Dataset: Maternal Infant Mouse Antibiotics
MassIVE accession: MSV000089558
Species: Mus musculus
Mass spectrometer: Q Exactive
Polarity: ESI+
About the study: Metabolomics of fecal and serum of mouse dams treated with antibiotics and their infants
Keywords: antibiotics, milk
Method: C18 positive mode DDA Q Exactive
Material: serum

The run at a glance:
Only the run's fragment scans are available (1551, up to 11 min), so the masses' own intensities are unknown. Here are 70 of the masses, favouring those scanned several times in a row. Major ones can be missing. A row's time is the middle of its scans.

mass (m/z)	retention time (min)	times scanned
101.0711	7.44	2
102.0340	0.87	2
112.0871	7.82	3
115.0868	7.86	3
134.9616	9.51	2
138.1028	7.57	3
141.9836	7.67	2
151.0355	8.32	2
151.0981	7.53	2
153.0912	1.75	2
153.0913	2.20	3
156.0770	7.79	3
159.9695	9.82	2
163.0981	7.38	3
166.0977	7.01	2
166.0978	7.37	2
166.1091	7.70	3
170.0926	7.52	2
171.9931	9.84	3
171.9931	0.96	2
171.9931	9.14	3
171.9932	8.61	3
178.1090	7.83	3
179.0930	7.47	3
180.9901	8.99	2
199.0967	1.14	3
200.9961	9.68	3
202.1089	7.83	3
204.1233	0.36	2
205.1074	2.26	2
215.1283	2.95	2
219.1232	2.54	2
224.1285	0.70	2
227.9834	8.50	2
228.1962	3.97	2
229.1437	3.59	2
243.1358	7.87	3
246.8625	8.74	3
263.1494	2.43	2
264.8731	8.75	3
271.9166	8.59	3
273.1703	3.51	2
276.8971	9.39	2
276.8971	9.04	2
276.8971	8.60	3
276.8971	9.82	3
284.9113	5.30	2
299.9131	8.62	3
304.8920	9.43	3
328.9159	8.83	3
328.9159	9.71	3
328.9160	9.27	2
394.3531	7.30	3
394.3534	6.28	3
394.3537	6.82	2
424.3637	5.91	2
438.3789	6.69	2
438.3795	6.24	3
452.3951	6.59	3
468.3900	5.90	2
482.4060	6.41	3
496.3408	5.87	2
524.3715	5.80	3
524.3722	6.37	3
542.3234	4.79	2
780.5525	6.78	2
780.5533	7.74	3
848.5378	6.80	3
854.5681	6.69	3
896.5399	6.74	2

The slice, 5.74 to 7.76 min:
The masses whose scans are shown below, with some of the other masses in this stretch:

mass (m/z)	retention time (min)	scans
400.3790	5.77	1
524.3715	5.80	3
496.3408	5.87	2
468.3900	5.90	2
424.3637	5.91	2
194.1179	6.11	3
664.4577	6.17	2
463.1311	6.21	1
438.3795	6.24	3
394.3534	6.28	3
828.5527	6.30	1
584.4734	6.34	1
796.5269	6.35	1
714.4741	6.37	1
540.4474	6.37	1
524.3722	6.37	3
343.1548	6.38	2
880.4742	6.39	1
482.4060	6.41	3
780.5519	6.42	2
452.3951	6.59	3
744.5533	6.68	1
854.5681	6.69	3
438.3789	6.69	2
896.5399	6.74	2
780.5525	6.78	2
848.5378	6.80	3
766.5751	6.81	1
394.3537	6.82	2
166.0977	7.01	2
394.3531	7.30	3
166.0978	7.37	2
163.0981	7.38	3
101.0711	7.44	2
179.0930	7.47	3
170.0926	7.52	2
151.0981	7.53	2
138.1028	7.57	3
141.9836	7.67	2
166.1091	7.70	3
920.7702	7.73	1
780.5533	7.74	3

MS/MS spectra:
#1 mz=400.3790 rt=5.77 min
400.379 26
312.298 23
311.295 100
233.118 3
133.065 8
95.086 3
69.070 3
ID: Composition C24H50NO3+; not identified further. Estimated probability 0.98.
Ranked candidates for C24H50NO3 [M]+: 2-hydroxyethyl-dimethyl-(2-octadecanoyloxyethyl)azanium, CCCCCCCCCCCCCCCCCC(=O)OCC[N+](C)(C)CCO, p=0.42 | other, p=0.58
Fragment ions: 400.379: C24H50NO3+ (precursor) | 311.295: C20H39O2+ (loss of C4H11NO)

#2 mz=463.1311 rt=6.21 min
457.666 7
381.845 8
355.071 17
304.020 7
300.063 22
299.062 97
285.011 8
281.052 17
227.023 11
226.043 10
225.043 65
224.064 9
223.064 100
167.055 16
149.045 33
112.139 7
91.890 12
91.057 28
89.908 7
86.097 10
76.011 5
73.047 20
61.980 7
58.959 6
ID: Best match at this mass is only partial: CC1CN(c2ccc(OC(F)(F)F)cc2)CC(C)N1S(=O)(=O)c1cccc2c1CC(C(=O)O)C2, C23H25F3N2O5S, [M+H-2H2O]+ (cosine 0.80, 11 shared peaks). Formula: undetermined. By mass alone: 86.097 C5H12N+.

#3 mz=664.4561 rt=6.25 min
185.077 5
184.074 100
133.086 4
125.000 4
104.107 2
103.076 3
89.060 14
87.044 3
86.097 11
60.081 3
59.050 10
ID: Composition C34H67NO9P+; not identified further. Estimated probability 0.94. Likely class: Glycerophospholipids.
Fragment ions: 184.074: C5H15NO4P+ | 125.000: C2H6O4P+ | 86.097: C5H12N+ | 59.050: C3H7O+

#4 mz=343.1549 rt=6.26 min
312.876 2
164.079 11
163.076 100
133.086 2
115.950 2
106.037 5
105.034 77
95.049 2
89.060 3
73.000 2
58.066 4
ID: [M+H]+ of C20H22O5; best candidate, uncertain: Di(propylene glycol) dibenzoate, CC(COCC(C)OC(=O)c1ccccc1)OC(=O)c1ccccc1. Estimated probability 0.60. Likely class: Benzene and substituted derivatives.
Ranked candidates for C20H22O5 [M+H]+: Di(propylene glycol) dibenzoate, CC(COCC(C)OC(=O)c1ccccc1)OC(=O)c1ccccc1, p=0.60 | 2-(2-benzoyloxypropoxy)propyl benzoate, CC(COC(=O)c1ccccc1)OCC(C)OC(=O)c1ccccc1, p=0.11 | 3-(3-benzoyloxypropoxy)propyl benzoate, O=C(OCCCOCCCOC(=O)c1ccccc1)c1ccccc1, p=0.10 | 2-(1-benzoyloxypropan-2-yloxy)propyl benzoate, CC(COC(=O)c1ccccc1)OC(C)COC(=O)c1ccccc1, p=0.09 | other, p=0.10
Fragment ions: 163.076: C10H11O2+ | 105.034: C7H5O+

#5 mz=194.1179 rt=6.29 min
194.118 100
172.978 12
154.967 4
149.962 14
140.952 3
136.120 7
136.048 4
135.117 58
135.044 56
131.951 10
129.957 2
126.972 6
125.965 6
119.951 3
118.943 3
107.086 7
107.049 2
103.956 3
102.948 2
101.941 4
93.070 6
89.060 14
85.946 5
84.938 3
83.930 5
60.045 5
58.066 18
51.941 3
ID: Best ion formula, uncertain: C11H16NO2+. Estimated probability 0.80.
Fragment ions: 194.118: C11H16NO2+ (precursor) | 135.117: C10H15+ (loss of CHNO2) | 135.044: C8H7O2+ (loss of C3H9N) | 107.086: C8H11+ (loss of C3H5NO2) | 93.070: C7H9+ | 60.045: C2H6NO+ | 58.066: C3H8N+

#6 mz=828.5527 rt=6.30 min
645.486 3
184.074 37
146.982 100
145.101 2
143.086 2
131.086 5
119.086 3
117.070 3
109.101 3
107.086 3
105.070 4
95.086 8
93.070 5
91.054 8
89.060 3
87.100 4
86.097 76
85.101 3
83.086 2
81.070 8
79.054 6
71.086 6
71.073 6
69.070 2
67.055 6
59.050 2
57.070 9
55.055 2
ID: Ion C46H80NNaO8P+, likely [M+Na]+ of C46H80NO8P; structure open. Estimated probability 0.81. Likely class: Glycerophospholipids.
Fragment ions: 146.982: C2H5NaO4P+ | 131.086: C10H11+ | 95.086: C7H11+ | 93.070: C7H9+ | 91.054: C7H7+ | 86.097: C5H12N+ | 81.070: C6H9+ | 79.054: C6H7+ | 71.086: C5H11+ | 67.055: C5H7+ | 57.070: C4H9+

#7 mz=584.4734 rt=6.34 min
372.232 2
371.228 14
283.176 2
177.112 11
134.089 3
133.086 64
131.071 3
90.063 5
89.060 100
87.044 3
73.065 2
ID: [M+NH4]+ of C30H62O9; a weak lead is CCCCCCCCCCCCCCOCCOCCOCCOCCOCCOCCOCCOCCO or something close to it. Estimated probability 0.60. Likely class: Organooxygen compounds.
Fragment ions: 371.228: C16H35O9+ | 177.112: C8H17O4+ | 133.086: C6H13O3+ | 89.060: C4H9O2+

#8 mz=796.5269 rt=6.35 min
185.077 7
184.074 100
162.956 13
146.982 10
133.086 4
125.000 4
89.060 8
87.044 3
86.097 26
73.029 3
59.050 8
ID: Likely the lipid PC 34:2 (C42H80NO8P, [M+K]+). This ion alone may not settle the call. Estimated probability 0.71.
Fragment ions: 162.956: C2H5KO4P+ | 86.097: C5H12N+ | 59.050: C3H7O+

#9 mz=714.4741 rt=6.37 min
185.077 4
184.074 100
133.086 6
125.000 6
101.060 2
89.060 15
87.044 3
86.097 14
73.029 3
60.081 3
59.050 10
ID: Composition C38H69NO9P+; not identified further. Estimated probability 0.90. Likely class: Glycerophospholipids.
Fragment ions: 184.074: C5H15NO4P+ | 125.000: C2H6O4P+ | 86.097: C5H12N+ | 59.050: C3H7O+

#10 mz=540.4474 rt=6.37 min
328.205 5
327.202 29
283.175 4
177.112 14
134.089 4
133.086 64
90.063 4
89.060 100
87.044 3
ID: [M+NH4]+ of C28H58O8; a weak lead is CCCCCCCCCCCCCCOCCOCCOCCOCCOCCOCCOCCO or something close to it. Estimated probability 0.60. Likely class: Organooxygen compounds.
Fragment ions: 327.202: C14H31O8+

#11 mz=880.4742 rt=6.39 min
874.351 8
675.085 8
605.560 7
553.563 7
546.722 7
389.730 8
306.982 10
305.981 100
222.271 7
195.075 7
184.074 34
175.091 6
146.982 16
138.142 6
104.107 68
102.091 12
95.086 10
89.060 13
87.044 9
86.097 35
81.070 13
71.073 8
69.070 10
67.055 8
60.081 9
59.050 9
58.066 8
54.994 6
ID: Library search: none. Formula: undetermined. By mass alone: 104.107 C5H14NO+, 102.091 C5H12NO+, 95.086 C7H11+, 89.060 C4H9O2+, 87.044 C4H7O2+, 86.097 C5H12N+, 81.070 C6H9+, 69.070 C5H9+, 67.055 C5H7+, 60.081 C3H10N+, 59.050 C3H7O+, 58.066 C3H8N+.

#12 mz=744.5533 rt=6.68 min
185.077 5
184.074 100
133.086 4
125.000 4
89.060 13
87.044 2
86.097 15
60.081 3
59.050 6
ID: Composition C41H79NO8P+; not identified further. Estimated probability 0.97. Likely class: Glycerophospholipids.
Fragment ions: 184.074: C5H15NO4P+ | 125.000: C2H6O4P+ | 86.097: C5H12N+ | 59.050: C3H7O+

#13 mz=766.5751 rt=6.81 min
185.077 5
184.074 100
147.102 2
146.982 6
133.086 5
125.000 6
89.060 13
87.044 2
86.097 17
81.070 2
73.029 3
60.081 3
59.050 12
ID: Composition C44H81NO7P+; not identified further. Estimated probability 1.00. Likely class: Glycerophospholipids.
Fragment ions: 184.074: C5H15NO4P+ | 125.000: C2H6O4P+ | 86.097: C5H12N+ | 59.050: C3H7O+

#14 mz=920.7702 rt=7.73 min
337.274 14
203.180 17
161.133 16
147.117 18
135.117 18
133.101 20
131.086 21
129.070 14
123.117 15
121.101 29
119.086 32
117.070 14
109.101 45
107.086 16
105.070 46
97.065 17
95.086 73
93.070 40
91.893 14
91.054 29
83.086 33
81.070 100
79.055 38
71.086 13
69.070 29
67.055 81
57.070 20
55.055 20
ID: Ion C59H102NO6+, likely [M+NH4]+ of C59H98O6; structure open. Estimated probability 0.94. Likely class: Glycerolipids.
Fragment ions: 337.274: C21H37O3+ | 203.180: C15H23+ | 161.133: C12H17+ | 147.117: C11H15+ | 135.117: C10H15+ | 133.101: C10H13+ | 131.086: C10H11+ | 129.070: C10H9+ | 123.117: C9H15+ | 121.101: C9H13+ | 119.086: C9H11+ | 117.070: C9H9+ | 109.101: C8H13+ | 107.086: C8H11+ | 105.070: C8H9+ | 97.065: C6H9O+ | 95.086: C7H11+ | 93.070: C7H9+ | 91.054: C7H7+ | 83.086: C6H11+ | 81.070: C6H9+ | 79.055: C6H7+ | 71.086: C5H11+ | 69.070: C5H9+ | 67.055: C5H7+ | 57.070: C4H9+ | 55.055: C4H7+

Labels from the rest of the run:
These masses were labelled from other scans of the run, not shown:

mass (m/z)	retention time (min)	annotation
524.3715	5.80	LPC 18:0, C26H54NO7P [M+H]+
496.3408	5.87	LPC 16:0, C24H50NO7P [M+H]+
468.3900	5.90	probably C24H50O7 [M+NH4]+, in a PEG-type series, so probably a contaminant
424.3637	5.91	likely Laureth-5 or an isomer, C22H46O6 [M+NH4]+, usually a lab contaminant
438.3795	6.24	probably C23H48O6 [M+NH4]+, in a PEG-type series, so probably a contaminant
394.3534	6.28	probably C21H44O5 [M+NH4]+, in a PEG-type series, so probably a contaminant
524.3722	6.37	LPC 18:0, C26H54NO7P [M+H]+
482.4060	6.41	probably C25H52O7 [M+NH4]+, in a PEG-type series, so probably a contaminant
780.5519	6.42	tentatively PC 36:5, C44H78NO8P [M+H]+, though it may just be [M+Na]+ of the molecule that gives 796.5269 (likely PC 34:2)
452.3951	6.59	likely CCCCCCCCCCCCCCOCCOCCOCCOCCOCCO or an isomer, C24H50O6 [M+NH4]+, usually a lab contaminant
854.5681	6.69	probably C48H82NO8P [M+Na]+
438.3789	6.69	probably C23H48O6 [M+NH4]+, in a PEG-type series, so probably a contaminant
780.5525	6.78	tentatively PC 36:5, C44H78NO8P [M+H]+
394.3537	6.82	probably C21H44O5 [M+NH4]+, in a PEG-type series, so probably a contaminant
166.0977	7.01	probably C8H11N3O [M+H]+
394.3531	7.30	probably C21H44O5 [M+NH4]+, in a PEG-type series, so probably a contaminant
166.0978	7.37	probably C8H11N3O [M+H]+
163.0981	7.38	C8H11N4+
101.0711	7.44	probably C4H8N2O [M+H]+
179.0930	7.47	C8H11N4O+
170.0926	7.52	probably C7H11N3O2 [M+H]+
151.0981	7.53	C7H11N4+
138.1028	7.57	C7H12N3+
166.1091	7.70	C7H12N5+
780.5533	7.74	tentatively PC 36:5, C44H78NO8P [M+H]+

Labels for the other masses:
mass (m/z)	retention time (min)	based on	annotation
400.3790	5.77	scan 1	C24H50NO3+
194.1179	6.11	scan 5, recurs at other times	tentatively C11H16NO2+ (perhaps background, or a peak's tail)
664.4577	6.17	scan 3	C34H67NO9P+
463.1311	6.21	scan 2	unknown
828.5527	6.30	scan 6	probably C46H80NO8P [M+Na]+
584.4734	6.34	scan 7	tentatively CCCCCCCCCCCCCCOCCOCCOCCOCCOCCOCCOCCOCCO or an isomer, C30H62O9 [M+NH4]+, usually a lab contaminant
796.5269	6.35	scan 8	likely PC 34:2, C42H80NO8P [M+K]+
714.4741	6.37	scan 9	C38H69NO9P+
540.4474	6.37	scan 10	tentatively CCCCCCCCCCCCCCOCCOCCOCCOCCOCCOCCOCCO or an isomer, C28H58O8 [M+NH4]+, usually a lab contaminant
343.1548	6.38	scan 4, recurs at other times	tentatively Di(propylene glycol) dibenzoate, C20H22O5 [M+H]+, usually a lab contaminant (perhaps background, or a peak's tail)
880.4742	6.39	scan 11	unknown
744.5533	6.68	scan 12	C41H79NO8P+
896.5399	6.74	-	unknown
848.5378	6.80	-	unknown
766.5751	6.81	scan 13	C44H81NO7P+
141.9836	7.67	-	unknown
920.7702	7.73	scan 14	probably C59H98O6 [M+NH4]+